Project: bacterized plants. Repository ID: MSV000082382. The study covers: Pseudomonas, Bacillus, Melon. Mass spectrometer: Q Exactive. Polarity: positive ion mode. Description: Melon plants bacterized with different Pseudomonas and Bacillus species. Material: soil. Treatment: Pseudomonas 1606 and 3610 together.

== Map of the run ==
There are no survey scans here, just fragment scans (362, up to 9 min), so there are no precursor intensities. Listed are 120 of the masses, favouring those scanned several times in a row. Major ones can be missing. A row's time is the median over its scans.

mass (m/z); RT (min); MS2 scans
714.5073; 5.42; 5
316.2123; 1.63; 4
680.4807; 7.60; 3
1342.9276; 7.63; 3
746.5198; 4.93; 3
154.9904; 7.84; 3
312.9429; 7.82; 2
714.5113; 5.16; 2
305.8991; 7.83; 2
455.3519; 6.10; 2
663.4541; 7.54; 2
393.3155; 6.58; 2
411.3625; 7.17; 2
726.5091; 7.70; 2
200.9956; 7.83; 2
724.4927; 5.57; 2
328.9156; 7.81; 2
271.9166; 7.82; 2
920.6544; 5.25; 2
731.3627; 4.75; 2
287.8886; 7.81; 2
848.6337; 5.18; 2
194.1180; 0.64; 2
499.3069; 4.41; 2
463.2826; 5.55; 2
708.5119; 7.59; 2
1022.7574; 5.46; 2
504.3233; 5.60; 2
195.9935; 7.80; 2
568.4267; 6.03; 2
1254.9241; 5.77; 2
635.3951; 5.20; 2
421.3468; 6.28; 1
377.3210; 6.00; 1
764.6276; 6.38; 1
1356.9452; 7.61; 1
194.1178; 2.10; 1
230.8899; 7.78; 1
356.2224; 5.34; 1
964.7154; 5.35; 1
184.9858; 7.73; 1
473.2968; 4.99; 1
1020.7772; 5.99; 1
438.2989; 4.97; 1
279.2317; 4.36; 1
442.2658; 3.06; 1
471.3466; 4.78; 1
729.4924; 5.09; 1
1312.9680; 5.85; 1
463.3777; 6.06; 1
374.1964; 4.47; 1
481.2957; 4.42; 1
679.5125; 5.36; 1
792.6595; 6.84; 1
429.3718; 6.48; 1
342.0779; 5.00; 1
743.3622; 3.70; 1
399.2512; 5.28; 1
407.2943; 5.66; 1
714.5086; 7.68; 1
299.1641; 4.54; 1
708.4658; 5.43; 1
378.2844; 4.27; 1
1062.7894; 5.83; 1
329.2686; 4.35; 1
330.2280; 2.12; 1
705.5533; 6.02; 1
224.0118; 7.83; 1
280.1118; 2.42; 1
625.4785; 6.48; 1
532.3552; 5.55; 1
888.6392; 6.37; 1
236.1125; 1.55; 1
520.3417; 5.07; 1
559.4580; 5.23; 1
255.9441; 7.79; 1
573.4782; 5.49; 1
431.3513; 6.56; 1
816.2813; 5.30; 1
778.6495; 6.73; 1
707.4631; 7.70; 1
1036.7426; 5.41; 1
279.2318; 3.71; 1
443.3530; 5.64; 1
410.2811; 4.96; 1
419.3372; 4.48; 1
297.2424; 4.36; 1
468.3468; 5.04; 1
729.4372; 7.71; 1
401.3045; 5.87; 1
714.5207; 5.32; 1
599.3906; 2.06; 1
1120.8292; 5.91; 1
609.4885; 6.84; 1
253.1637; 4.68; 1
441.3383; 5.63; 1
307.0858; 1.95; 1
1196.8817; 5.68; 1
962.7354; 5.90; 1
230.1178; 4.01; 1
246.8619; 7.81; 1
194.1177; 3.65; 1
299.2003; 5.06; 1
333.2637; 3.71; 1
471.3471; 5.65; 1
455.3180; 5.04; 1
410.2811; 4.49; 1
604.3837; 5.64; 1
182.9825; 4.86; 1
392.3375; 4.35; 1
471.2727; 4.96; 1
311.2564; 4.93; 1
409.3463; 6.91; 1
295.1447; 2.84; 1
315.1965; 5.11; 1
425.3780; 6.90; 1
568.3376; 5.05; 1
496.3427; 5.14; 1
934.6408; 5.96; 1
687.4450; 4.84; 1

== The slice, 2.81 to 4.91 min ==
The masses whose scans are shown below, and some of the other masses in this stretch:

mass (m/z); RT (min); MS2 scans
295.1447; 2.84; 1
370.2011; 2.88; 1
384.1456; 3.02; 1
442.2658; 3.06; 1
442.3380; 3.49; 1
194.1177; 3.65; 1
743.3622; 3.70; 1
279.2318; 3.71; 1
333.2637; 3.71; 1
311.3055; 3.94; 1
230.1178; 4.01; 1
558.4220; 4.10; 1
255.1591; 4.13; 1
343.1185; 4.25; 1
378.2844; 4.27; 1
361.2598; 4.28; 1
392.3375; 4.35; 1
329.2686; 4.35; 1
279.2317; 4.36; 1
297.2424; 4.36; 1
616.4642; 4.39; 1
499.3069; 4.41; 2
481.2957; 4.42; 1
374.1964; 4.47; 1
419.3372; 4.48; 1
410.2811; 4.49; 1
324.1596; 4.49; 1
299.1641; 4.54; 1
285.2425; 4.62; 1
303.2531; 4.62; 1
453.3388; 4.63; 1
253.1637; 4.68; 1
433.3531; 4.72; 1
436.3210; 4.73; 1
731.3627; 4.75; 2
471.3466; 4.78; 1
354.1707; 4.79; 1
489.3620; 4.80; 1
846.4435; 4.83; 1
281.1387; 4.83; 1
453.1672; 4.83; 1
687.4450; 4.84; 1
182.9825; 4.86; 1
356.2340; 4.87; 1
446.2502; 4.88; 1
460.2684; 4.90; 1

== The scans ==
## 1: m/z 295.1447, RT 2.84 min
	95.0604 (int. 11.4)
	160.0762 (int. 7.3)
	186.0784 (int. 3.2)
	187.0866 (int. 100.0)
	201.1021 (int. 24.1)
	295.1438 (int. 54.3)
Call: Ion C18H19N2O2+, likely [M+H]+ of C18H18N2O2; structure open. (p = 0.96).
Annotated peaks:
295.1438: C18H19N2O2+ (precursor)
201.1021: C12H13N2O+ (C6H6O lost)
187.0866: C11H11N2O+
160.0762: C10H10NO+
95.0604: C5H7N2+
Chance of each structure for C18H18N2O2 [M+H]+:
COc1ccc(Cc2nc[nH]c2Cc2ccc(O)cc2)cc1 (in silico) 12%
COc1ccc(C(Cc2ccc(O)cc2)c2cnc[nH]2)cc1 (in silico) 3%
not listed 85%

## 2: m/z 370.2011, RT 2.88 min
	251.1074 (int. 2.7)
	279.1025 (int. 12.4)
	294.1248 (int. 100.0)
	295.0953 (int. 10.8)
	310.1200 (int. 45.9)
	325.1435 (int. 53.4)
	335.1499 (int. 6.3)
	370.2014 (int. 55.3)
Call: Ion C22H28NO4+, likely [M]+ of C22H28NO4; structure open. (p = 0.76).
Annotated peaks:
370.2014: C22H28NO4+ (precursor)
325.1435: C20H21O4+ (C2H7N lost)
310.1200: C19H18O4+•
294.1248: C19H18O3+•
Chance of each structure:
COc1cc2ccc3c(CCN(C)C)cc(OC)c(OC)c3c2cc1OC as [M+H]+ 18%
N-Methylglaucine, COc1cc2c(cc1OC)-c1c(OC)c(OC)cc3c1C(C2)[N+](C)(C)CC3 as [M]+ 16%
O,O'-Dimethylmagnoflorine, COc1ccc2c(c1OC)-c1c(OC)c(OC)cc3c1C(C2)[N+](C)(C)CC3 as [M]+ 13%
not listed 53%

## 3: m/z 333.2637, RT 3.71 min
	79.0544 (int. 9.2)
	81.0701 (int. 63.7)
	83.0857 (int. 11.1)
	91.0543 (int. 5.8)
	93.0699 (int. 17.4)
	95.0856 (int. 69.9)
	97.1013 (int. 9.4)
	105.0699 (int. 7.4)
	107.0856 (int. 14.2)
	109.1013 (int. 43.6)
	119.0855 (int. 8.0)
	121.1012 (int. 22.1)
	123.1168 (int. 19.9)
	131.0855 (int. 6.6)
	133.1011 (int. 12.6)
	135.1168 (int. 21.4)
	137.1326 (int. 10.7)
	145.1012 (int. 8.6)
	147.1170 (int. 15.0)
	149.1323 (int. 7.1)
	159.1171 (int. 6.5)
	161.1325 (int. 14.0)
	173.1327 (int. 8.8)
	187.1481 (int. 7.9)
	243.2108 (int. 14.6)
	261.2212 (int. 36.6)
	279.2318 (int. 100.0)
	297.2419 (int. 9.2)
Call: Ion C18H37O5+, likely [M+H]+ of C18H36O5; structure open. (p = 1.00). Class: Fatty Acyls.
Annotated peaks:
297.2419: C18H33O3+ (2 H2O lost)
279.2318: C18H31O2+ (3 H2O lost)
261.2212: C18H29O+
243.2108: C18H27+
173.1327: C13H17+
161.1325: C12H17+
159.1171: C12H15+
149.1323: C11H17+
147.1170: C11H15+
145.1012: C11H13+
137.1326: C10H17+
135.1168: C10H15+
133.1011: C10H13+
131.0855: C10H11+
123.1168: C9H15+
121.1012: C9H13+
119.0855: C9H11+
109.1013: C8H13+
107.0856: C8H11+
105.0699: C8H9+
97.1013: C7H13+
95.0856: C7H11+
93.0699: C7H9+
91.0543: C7H7+
83.0857: C6H11+
81.0701: C6H9+
79.0544: C6H7+

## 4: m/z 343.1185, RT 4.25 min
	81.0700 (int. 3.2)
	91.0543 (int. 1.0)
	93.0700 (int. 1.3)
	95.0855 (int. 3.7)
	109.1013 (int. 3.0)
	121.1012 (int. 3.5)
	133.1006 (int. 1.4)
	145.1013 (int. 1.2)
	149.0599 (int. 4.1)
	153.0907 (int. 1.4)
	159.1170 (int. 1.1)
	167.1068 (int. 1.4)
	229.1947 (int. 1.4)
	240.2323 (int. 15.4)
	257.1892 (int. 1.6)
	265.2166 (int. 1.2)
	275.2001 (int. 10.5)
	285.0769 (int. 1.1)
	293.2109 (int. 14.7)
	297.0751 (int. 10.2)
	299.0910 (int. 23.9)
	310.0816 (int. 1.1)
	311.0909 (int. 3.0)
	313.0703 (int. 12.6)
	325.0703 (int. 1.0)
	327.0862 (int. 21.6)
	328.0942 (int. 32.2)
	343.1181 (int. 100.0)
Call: Ion C19H19O6+, likely [M+H]+ of C19H18O6; structure open. (p = 0.96). Class: Flavonoids.
Annotated peaks:
343.1181: C19H19O6+ (precursor)
328.0942: C18H16O6+•
327.0862: C18H15O6+ (CH4 lost)
313.0703: C17H13O6+ (C2H6 lost)
311.0909: C18H15O5+ (CH4O lost)
299.0910: C17H15O5+ (C2H4O lost)
297.0751: C17H13O5+ (C2H6O lost)
153.0907: C9H13O2+
149.0599: C9H9O2+
133.1006: C10H13+
121.1012: C9H13+
109.1013: C8H13+
95.0855: C7H11+
93.0700: C7H9+
81.0700: C6H9+

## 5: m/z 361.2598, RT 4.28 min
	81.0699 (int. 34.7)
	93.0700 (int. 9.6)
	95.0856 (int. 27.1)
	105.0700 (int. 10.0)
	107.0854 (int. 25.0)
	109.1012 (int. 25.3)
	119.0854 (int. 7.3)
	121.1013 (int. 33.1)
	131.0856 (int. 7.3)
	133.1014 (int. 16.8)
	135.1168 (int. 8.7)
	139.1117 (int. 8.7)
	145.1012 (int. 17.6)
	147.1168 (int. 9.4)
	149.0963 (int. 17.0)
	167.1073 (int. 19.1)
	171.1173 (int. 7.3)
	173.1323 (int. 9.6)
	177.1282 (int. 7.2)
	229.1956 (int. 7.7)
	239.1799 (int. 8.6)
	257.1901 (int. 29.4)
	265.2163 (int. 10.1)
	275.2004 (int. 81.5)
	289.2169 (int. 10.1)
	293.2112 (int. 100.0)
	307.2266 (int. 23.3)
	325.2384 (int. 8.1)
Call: Ion C19H37O6+, likely [M+H]+ of C19H36O6; structure open. (p = 0.94). Class: Fatty Acyls.
Annotated peaks:
325.2384: C19H33O4+ (2 H2O lost)
307.2266: C19H31O3+ (3 H2O lost)
293.2112: C18H29O3+
289.2169: C19H29O2+
275.2004: C18H27O2+
265.2163: C17H29O2+
257.1901: C18H25O+
229.1956: C17H25+
177.1282: C12H17O+
173.1323: C13H17+
171.1173: C13H15+
167.1073: C10H15O2+
149.0963: C10H13O+
147.1168: C11H15+
145.1012: C11H13+
139.1117: C9H15O+
135.1168: C10H15+
133.1014: C10H13+
131.0856: C10H11+
121.1013: C9H13+
119.0854: C9H11+
109.1012: C8H13+
107.0854: C8H11+
105.0700: C8H9+
95.0856: C7H11+
93.0700: C7H9+
81.0699: C6H9+

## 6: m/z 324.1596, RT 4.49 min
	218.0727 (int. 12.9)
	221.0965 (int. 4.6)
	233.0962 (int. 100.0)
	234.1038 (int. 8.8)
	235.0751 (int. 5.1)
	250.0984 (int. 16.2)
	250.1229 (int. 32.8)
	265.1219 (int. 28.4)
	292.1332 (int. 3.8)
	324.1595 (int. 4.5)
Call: Ion C20H22NO3+, likely [M+H]+ of C20H21NO3; structure open. (p = 0.96).
Annotated peaks:
324.1595: C20H22NO3+ (precursor)
265.1219: C18H17O2+ (C2H5NO lost)
250.1229: C17H16NO+ (C3H6O2 lost)
250.0984: C17H14O2+•
235.0751: C16H11O2+ (C4H11NO lost)
233.0962: C17H13O+ (C3H9NO2 lost)
221.0965: C16H13O+
218.0727: C16H10O+•
Chance of each structure for C20H21NO3 [M+H]+:
N-Acetylnornuciferine, COc1cc2c3c(c1OC)-c1ccccc1CC3N(C(C)=O)CC2 36%
N-[2-(3,4-dimethoxyphenanthren-1-yl)ethyl]acetamide, COc1cc(CCNC(C)=O)c2ccc3ccccc3c2c1OC 4%
not listed 60%

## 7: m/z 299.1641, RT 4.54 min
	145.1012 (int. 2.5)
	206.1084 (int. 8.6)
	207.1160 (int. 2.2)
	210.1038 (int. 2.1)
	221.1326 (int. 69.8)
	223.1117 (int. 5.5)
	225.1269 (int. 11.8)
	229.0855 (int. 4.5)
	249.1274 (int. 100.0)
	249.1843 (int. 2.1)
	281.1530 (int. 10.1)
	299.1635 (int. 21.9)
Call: Ion formula C19H23O3+; adduct and structure open. (p = 0.99).
Annotated peaks:
299.1635: C19H23O3+ (precursor)
281.1530: C19H21O2+ (H2O lost)
249.1274: C18H17O+
229.0855: C14H13O3+ (C5H10 lost)
225.1269: C16H17O+ (C3H6O2 lost)
223.1117: C16H15O+ (C3H8O2 lost)
221.1326: C17H17+ (C2H6O3 lost)

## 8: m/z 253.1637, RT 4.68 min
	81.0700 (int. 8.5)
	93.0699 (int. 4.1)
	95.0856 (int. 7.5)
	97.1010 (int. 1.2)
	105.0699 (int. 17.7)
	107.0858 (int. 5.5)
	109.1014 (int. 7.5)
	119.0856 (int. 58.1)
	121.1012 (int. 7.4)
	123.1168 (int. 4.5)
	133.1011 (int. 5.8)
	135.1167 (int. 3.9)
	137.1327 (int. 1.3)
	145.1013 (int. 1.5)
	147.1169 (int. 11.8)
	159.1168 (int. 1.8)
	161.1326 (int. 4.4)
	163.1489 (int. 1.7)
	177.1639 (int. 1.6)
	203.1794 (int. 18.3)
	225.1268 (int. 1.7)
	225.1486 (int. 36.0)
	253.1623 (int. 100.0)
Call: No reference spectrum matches. No formula scored well. Low-mass fragments fit 161.1326 C12H17+, 147.1169 C11H15+, 135.1167 C10H15+, 133.1011 C10H13+, 123.1168 C9H15+, 121.1012 C9H13+, 119.0856 C9H11+, 109.1014 C8H13+, 107.0858 C8H11+, 105.0699 C8H9+, 95.0856 C7H11+, 93.0699 C7H9+, 81.0700 C6H9+.

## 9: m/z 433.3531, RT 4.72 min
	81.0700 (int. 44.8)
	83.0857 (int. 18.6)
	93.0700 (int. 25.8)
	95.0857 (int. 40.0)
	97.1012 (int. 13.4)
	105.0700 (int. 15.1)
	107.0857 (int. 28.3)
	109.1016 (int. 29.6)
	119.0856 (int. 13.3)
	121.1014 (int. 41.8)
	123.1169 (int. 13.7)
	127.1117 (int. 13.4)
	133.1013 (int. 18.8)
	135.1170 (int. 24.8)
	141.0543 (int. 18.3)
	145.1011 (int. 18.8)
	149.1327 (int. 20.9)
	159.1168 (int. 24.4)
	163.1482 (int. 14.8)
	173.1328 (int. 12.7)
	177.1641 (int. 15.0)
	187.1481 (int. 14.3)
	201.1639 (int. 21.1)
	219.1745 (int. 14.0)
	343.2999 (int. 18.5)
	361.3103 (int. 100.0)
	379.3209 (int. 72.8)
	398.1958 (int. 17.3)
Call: Ion C24H49O6+, likely [M+H]+ of C24H48O6; structure open. (p = 0.73).
Annotated peaks:
379.3209: C24H43O3+ (3 H2O lost)
361.3103: C24H41O2+
343.2999: C24H39O+
219.1745: C15H23O+
201.1639: C15H21+
187.1481: C14H19+
177.1641: C13H21+
173.1328: C13H17+
163.1482: C12H19+
159.1168: C12H15+
149.1327: C11H17+
145.1011: C11H13+
141.0543: C7H9O3+
135.1170: C10H15+
133.1013: C10H13+
127.1117: C8H15O+
123.1169: C9H15+
121.1014: C9H13+
119.0856: C9H11+
109.1016: C8H13+
107.0857: C8H11+
105.0700: C8H9+
97.1012: C7H13+
95.0857: C7H11+
93.0700: C7H9+
83.0857: C6H11+
81.0700: C6H9+
Chance of each structure for C24H48O6 [M+H]+:
CCCCCCCC(O)C(O)CCC(O)C(O)CCCCCCCCCCC(=O)O (in silico) 6%
Tetrasclerol F, CCCCCCCCCC(O)C(O)CCC(O)C(O)CCCCCCCCC(=O)O 4%
not listed 90%

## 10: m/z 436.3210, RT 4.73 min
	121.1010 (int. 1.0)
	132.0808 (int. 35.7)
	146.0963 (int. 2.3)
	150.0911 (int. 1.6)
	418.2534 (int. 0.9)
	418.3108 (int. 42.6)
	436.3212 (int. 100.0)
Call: Ion C29H42NO2+, likely [M+H]+ of C29H41NO2; structure open. (p = 0.86).
Annotated peaks:
436.3212: C29H42NO2+ (precursor)
418.3108: C29H40NO+ (H2O lost)
146.0963: C10H12N+
132.0808: C9H10N+
Chance of each structure for C29H41NO2 [M+H]+:
CC(=O)C1C(c2ccc(N(C)C)cc2)CC2C3CC=C4CC(O)CCC4(C)C3CCC21C 12%
CN(C)c1ccc(C2CC3(C)C(CCC3(O)C=CCO)C3CCC4=CCCCC4C23)cc1 5%
not listed 83%

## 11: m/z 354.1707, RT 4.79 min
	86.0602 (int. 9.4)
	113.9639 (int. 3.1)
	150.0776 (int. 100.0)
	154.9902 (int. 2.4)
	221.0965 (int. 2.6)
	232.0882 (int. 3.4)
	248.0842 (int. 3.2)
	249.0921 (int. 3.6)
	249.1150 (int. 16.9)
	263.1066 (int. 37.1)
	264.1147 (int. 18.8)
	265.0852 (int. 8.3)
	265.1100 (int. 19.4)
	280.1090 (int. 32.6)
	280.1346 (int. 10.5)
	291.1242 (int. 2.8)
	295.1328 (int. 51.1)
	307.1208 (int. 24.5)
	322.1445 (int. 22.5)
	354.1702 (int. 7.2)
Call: Ion formula C21H24NO4+; adduct and structure open. (p = 0.97).
Annotated peaks:
354.1702: C21H24NO4+ (precursor)
322.1445: C20H20NO3+ (CH4O lost)
307.1208: C19H17NO3+•
295.1328: C19H19O3+ (C2H5NO lost)
280.1346: C18H18NO2+ (C3H6O2 lost)
280.1090: C18H16O3+•
265.1100: C17H15NO2+•
265.0852: C17H13O3+ (C4H11NO lost)
264.1147: C18H16O2+•
263.1066: C18H15O2+ (C3H9NO2 lost)
249.1150: C17H15NO+•
86.0602: C4H8NO+

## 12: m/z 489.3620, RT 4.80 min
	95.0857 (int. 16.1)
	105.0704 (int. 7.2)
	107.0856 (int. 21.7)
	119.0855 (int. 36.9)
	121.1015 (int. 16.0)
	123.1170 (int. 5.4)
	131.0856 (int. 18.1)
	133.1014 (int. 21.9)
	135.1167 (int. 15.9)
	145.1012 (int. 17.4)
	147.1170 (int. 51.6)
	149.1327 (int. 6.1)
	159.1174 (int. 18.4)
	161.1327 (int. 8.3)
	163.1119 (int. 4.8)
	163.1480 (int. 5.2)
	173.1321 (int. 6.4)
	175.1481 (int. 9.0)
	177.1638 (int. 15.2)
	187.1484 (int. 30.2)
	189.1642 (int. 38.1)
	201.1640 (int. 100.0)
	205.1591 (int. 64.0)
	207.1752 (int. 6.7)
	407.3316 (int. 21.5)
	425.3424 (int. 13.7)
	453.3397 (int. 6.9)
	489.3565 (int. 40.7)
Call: euscaphic acid, CC1CCC2(C(=O)O)CCC3(C)C(=CCC4C5(C)CC(O)C(O)C(C)(C)C5CCC43C)C2C1(C)O or a close isomer (C30H48O5, [M+H]+). (p = 0.91). Class: Prenol lipids.
Annotated peaks:
489.3565: C30H49O5+ (precursor)
425.3424: C29H45O2+ (CH2O2 + H2O lost)
407.3316: C29H43O+
207.1752: C14H23O+
205.1591: C14H21O+
201.1640: C15H21+
189.1642: C14H21+
187.1484: C14H19+
177.1638: C13H21+
175.1481: C13H19+
173.1321: C13H17+
163.1480: C12H19+
163.1119: C11H15O+
161.1327: C12H17+
159.1174: C12H15+
149.1327: C11H17+
147.1170: C11H15+
145.1012: C11H13+
135.1167: C10H15+
133.1014: C10H13+
131.0856: C10H11+
123.1170: C9H15+
121.1015: C9H13+
119.0855: C9H11+
107.0856: C8H11+
105.0704: C8H9+
95.0857: C7H11+
Chance of each structure for C30H48O5 [M+H]+:
euscaphic acid, CC1CCC2(C(=O)O)CCC3(C)C(=CCC4C5(C)CC(O)C(O)C(C)(C)C5CCC43C)C2C1(C)O 48%
arjunic acid, CC1(C)CCC2(C(=O)O)CCC3(C)C(=CCC4C5(C)CC(O)C(O)C(C)(C)C5CCC43C)C2C1O 7%
CC(C(=O)O)C1(O)CCC2C3=CCC4C5(C)CC(O)C(O)C(C)(C)C5CCC4(C)C3(C)CCC21C 4%
CC1(C)CCC2(C(=O)O)CCC3(C)C(=CCC4C5(C)CC(O)C(O)C(C)(C)C5CCC43C)C2(O)C1 4%
not listed 37%

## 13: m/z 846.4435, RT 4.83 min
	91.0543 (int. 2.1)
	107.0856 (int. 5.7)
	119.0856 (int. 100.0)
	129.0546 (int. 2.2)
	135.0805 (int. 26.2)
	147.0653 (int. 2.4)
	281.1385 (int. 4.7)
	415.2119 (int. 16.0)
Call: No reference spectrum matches. No formula scored well. Low-mass fragments fit 119.0856 C9H11+, 107.0856 C8H11+.

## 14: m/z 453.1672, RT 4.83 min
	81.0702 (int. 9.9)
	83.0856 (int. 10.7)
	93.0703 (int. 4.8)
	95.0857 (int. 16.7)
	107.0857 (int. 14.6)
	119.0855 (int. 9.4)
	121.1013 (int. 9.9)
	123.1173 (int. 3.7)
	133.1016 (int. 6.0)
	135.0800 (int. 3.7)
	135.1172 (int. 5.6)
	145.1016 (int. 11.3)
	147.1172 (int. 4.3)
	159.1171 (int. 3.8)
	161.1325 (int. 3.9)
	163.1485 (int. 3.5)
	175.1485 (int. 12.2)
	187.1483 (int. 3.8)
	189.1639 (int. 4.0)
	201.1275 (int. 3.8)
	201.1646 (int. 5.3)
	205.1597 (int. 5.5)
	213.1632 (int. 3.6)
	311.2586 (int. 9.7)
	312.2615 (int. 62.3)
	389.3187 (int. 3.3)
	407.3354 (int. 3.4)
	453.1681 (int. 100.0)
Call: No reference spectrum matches. No formula scored well. Low-mass fragments fit 163.1485 C12H19+, 161.1325 C12H17+, 159.1171 C12H15+, 147.1172 C11H15+, 145.1016 C11H13+, 135.1172 C10H15+, 133.1016 C10H13+, 123.1173 C9H15+, 121.1013 C9H13+, 119.0855 C9H11+, 107.0857 C8H11+, 95.0857 C7H11+, 93.0703 C7H9+, 83.0856 C6H11+, 81.0702 C6H9+.

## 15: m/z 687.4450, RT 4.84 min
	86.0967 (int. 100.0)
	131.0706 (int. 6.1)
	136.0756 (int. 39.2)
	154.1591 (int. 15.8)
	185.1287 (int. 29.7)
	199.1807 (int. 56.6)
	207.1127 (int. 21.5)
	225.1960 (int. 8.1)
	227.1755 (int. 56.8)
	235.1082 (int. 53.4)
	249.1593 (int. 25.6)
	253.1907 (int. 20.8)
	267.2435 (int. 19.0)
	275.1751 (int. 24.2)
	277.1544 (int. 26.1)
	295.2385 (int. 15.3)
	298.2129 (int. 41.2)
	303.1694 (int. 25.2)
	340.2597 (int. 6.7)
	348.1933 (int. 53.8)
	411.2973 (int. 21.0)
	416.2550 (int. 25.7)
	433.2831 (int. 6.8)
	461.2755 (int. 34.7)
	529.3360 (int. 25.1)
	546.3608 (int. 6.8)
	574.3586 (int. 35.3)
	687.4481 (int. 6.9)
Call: Ion C36H59N6O7+, likely [M+H]+ of C36H58N6O7; structure open. (p = 0.76). Class: Carboxylic acids and derivatives.
Annotated peaks:
687.4481: C36H59N6O7+ (precursor)
574.3586: C30H48N5O6+
461.2755: C24H37N4O5+
416.2550: C23H34N3O4+
411.2973: C21H39N4O4+
340.2597: C18H34N3O3+
303.1694: C17H23N2O3+
298.2129: C15H28N3O3+
295.2385: C17H31N2O2+
277.1544: C15H21N2O3+
275.1751: C16H23N2O2+
267.2435: C16H31N2O+
253.1907: C14H25N2O2+
249.1593: C14H21N2O2+
235.1082: C12H15N2O3+
227.1755: C12H23N2O2+
225.1960: C13H25N2O+
207.1127: C11H15N2O2+
199.1807: C11H23N2O+
185.1287: C9H17N2O2+
154.1591: C10H20N+
136.0756: C8H10NO+
131.0706: C6H11O3+
86.0967: C5H12N+
Chance of each structure for C36H58N6O7 [M+H]+:
CCC(C)C1NC(=O)C(C)NC(=O)C(Cc2ccc(O)cc2)NC(=O)C(C(C)CC)NC(=O)C(C(C)CC)NC(=O)C(C(C)CC)NC1=O (in silico) 5%
Nocardiamide A, CCC(C)C1NC(=O)C(CC(C)C)NC(=O)C(C(C)C)NC(=O)C(C(C)C)NC(=O)C(C(C)C)NC(=O)C(Cc2ccc(O)cc2)NC1=O 5%
CCC(C)C1NC(=O)C(C)NC(=O)C(C(C)CC)NC(=O)C(Cc2ccc(O)cc2)NC(=O)C(C(C)CC)NC(=O)C(C(C)CC)NC1=O (in silico) 4%
not listed 86%

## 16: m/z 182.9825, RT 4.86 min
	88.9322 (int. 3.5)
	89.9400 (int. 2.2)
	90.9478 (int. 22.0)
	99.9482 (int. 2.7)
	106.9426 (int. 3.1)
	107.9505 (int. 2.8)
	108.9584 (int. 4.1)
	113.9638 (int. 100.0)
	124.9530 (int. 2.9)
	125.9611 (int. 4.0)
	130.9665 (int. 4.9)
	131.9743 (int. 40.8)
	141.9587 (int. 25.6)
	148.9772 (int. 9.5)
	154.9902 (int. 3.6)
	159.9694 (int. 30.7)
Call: Reads as inorganic or metal-containing ion. (p = 0.80)

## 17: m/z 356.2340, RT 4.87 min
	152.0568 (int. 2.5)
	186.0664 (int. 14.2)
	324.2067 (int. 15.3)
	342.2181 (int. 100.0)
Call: Ion C21H30N3O2+, likely [M+H]+ of C21H29N3O2; structure open. (p = 0.89).
Annotated peaks:
342.2181: C20H28N3O2+ (CH2 lost)
324.2067: C20H26N3O+ (CH4O lost)
186.0664: C10H8N3O+

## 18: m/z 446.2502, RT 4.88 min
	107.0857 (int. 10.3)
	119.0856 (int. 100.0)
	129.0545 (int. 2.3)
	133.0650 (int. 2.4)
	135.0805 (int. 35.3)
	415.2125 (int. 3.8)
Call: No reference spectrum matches. Tentative formulas, best first: C20H36N3O8+ 0.26. Low-mass fragments fit 119.0856 C9H11+, 107.0857 C8H11+.

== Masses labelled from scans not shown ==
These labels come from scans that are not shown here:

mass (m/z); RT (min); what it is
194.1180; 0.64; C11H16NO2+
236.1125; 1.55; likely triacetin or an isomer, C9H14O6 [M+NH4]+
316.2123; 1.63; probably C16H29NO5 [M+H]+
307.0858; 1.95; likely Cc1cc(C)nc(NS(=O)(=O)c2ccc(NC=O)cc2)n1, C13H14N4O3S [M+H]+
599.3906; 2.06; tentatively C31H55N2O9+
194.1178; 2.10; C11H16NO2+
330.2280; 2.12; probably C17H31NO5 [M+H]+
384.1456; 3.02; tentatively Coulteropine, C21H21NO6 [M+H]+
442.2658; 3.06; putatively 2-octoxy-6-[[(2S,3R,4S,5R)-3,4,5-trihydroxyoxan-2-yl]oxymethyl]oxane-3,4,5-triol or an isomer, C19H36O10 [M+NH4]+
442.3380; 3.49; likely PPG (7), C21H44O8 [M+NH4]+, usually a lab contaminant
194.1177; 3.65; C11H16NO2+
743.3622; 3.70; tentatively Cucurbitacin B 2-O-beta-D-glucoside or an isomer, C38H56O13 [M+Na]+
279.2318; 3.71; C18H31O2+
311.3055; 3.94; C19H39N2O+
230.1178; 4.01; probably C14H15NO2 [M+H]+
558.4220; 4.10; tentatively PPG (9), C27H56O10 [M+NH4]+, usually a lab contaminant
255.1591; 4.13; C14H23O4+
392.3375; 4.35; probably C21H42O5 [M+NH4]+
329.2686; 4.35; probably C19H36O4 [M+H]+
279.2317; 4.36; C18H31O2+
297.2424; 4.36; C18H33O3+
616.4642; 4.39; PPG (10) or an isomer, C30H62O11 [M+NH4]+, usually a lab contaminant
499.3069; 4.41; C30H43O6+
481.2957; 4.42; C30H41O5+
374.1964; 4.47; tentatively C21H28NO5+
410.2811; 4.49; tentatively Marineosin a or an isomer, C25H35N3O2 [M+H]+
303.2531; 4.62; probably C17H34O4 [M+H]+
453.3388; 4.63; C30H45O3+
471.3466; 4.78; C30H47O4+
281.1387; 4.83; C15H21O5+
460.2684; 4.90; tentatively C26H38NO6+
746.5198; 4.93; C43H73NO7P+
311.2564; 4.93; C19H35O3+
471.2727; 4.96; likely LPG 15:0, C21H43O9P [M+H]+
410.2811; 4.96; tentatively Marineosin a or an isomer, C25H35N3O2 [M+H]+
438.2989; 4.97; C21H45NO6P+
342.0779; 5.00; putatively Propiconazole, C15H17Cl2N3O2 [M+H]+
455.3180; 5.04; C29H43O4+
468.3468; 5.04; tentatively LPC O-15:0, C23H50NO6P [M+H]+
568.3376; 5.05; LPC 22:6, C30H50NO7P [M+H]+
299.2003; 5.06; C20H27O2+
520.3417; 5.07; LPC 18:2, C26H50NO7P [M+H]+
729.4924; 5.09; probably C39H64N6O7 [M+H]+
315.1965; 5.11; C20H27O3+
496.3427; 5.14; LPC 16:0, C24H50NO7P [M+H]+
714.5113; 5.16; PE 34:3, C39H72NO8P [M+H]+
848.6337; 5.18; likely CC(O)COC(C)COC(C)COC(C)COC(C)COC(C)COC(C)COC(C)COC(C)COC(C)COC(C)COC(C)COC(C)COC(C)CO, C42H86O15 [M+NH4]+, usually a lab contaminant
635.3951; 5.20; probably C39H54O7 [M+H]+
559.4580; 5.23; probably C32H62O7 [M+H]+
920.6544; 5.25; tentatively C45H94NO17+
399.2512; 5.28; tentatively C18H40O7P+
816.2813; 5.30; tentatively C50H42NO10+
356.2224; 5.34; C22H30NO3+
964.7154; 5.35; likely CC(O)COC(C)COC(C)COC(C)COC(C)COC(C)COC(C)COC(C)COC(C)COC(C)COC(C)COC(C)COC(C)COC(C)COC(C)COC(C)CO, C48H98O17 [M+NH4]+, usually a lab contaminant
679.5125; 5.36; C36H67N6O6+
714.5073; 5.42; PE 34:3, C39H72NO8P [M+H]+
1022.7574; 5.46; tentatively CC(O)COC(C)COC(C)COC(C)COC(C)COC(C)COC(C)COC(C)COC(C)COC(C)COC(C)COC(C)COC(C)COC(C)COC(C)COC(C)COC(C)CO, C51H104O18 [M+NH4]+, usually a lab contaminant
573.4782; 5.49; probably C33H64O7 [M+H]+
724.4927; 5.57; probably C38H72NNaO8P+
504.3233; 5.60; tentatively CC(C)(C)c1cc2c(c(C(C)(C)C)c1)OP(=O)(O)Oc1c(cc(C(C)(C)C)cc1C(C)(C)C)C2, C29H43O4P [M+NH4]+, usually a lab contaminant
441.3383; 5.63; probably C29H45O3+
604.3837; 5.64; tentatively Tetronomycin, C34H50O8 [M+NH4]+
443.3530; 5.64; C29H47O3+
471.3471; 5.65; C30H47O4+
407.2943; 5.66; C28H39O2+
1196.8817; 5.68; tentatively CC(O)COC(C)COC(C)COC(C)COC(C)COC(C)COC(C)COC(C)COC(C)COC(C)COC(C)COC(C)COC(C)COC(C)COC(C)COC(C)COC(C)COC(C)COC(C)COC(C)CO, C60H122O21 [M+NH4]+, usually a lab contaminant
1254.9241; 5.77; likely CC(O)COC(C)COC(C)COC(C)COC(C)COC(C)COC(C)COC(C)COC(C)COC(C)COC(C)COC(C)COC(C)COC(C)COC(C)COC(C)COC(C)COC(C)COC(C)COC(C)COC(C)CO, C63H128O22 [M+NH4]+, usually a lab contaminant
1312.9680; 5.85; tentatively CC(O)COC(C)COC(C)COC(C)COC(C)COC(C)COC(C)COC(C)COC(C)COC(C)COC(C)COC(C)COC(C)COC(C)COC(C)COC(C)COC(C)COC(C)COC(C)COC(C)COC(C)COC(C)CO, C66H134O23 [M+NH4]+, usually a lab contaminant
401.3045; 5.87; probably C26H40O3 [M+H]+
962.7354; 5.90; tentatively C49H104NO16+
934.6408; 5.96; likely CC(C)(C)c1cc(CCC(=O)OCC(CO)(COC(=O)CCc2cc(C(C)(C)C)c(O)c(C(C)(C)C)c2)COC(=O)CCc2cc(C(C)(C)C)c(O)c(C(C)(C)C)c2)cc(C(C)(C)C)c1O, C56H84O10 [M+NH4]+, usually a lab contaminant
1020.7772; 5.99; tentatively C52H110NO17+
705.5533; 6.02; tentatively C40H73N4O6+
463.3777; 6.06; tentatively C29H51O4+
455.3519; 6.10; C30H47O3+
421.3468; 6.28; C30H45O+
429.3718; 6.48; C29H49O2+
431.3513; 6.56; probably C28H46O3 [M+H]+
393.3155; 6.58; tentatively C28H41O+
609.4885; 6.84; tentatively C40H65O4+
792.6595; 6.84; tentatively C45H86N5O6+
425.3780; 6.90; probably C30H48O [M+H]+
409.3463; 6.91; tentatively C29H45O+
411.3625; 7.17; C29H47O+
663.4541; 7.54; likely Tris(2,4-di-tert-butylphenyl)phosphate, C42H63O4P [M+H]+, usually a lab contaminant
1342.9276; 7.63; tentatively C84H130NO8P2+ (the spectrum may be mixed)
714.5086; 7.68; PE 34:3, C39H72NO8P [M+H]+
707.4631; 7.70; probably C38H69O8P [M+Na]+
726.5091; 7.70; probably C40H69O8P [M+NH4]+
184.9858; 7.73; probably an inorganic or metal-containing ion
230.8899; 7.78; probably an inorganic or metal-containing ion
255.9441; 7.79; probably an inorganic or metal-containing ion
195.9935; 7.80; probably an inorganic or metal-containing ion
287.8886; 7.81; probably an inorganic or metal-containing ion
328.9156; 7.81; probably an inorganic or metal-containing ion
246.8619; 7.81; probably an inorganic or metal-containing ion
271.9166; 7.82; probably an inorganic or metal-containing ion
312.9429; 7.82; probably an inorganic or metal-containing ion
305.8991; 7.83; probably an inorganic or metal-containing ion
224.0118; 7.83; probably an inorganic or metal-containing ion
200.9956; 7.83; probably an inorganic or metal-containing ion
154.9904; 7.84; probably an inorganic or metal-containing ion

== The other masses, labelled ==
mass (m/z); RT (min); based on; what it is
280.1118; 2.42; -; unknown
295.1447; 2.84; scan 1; probably C18H18N2O2 [M+H]+
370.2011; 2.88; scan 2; probably C22H28NO4 [M]+
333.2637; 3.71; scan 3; probably C18H36O5 [M+H]+
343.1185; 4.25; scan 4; probably C19H18O6 [M+H]+
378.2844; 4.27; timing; probably [M+NH4]+ of the molecule that gives 361.2598 (C19H36O6)
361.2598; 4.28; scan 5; probably C19H36O6 [M+H]+
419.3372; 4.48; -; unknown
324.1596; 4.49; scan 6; probably C20H21NO3 [M+H]+
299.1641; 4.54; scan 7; C19H23O3+
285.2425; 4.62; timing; probably [M+H-H2O]+ of the molecule that gives 303.2531 (C17H34O4)
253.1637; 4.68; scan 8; unknown
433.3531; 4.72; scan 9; probably C24H48O6 [M+H]+
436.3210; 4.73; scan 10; probably C29H41NO2 [M+H]+
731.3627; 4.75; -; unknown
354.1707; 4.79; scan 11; C21H24NO4+
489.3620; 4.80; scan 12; euscaphic acid or an isomer, C30H48O5 [M+H]+
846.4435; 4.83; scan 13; unknown
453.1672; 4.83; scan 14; unknown
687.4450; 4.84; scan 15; probably C36H58N6O7 [M+H]+
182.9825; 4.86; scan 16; probably an inorganic or metal-containing ion
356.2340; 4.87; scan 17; probably C21H29N3O2 [M+H]+
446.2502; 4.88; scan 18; unknown
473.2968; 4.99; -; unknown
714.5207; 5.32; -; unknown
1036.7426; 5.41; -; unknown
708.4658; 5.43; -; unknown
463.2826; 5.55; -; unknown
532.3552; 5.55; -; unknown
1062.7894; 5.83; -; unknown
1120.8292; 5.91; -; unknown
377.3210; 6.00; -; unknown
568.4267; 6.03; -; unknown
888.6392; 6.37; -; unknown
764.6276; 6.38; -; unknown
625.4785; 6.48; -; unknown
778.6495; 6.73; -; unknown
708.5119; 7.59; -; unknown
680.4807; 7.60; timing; probably [M+NH4]+ of the molecule that gives 663.4541 (likely Tris(2,4-di-tert-butylphenyl)phosphate), usually a lab contaminant
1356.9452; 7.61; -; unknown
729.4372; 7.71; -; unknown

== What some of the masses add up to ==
- At 4.28 min, 2 masses probably come from one molecule, C19H36O6: 361.2598 [M+H]+ and 378.2844 [M+NH4]+.
- At 4.62 min, 2 masses probably come from one molecule, C17H34O4: 303.2531 [M+H]+ and 285.2425 [M+H-H2O]+.
- At 7.54 min, 2 masses probably come from one molecule, likely Tris(2,4-di-tert-butylphenyl)phosphate (C42H63O4P), usually a lab contaminant: 663.4541 [M+H]+ and 680.4807 [M+NH4]+.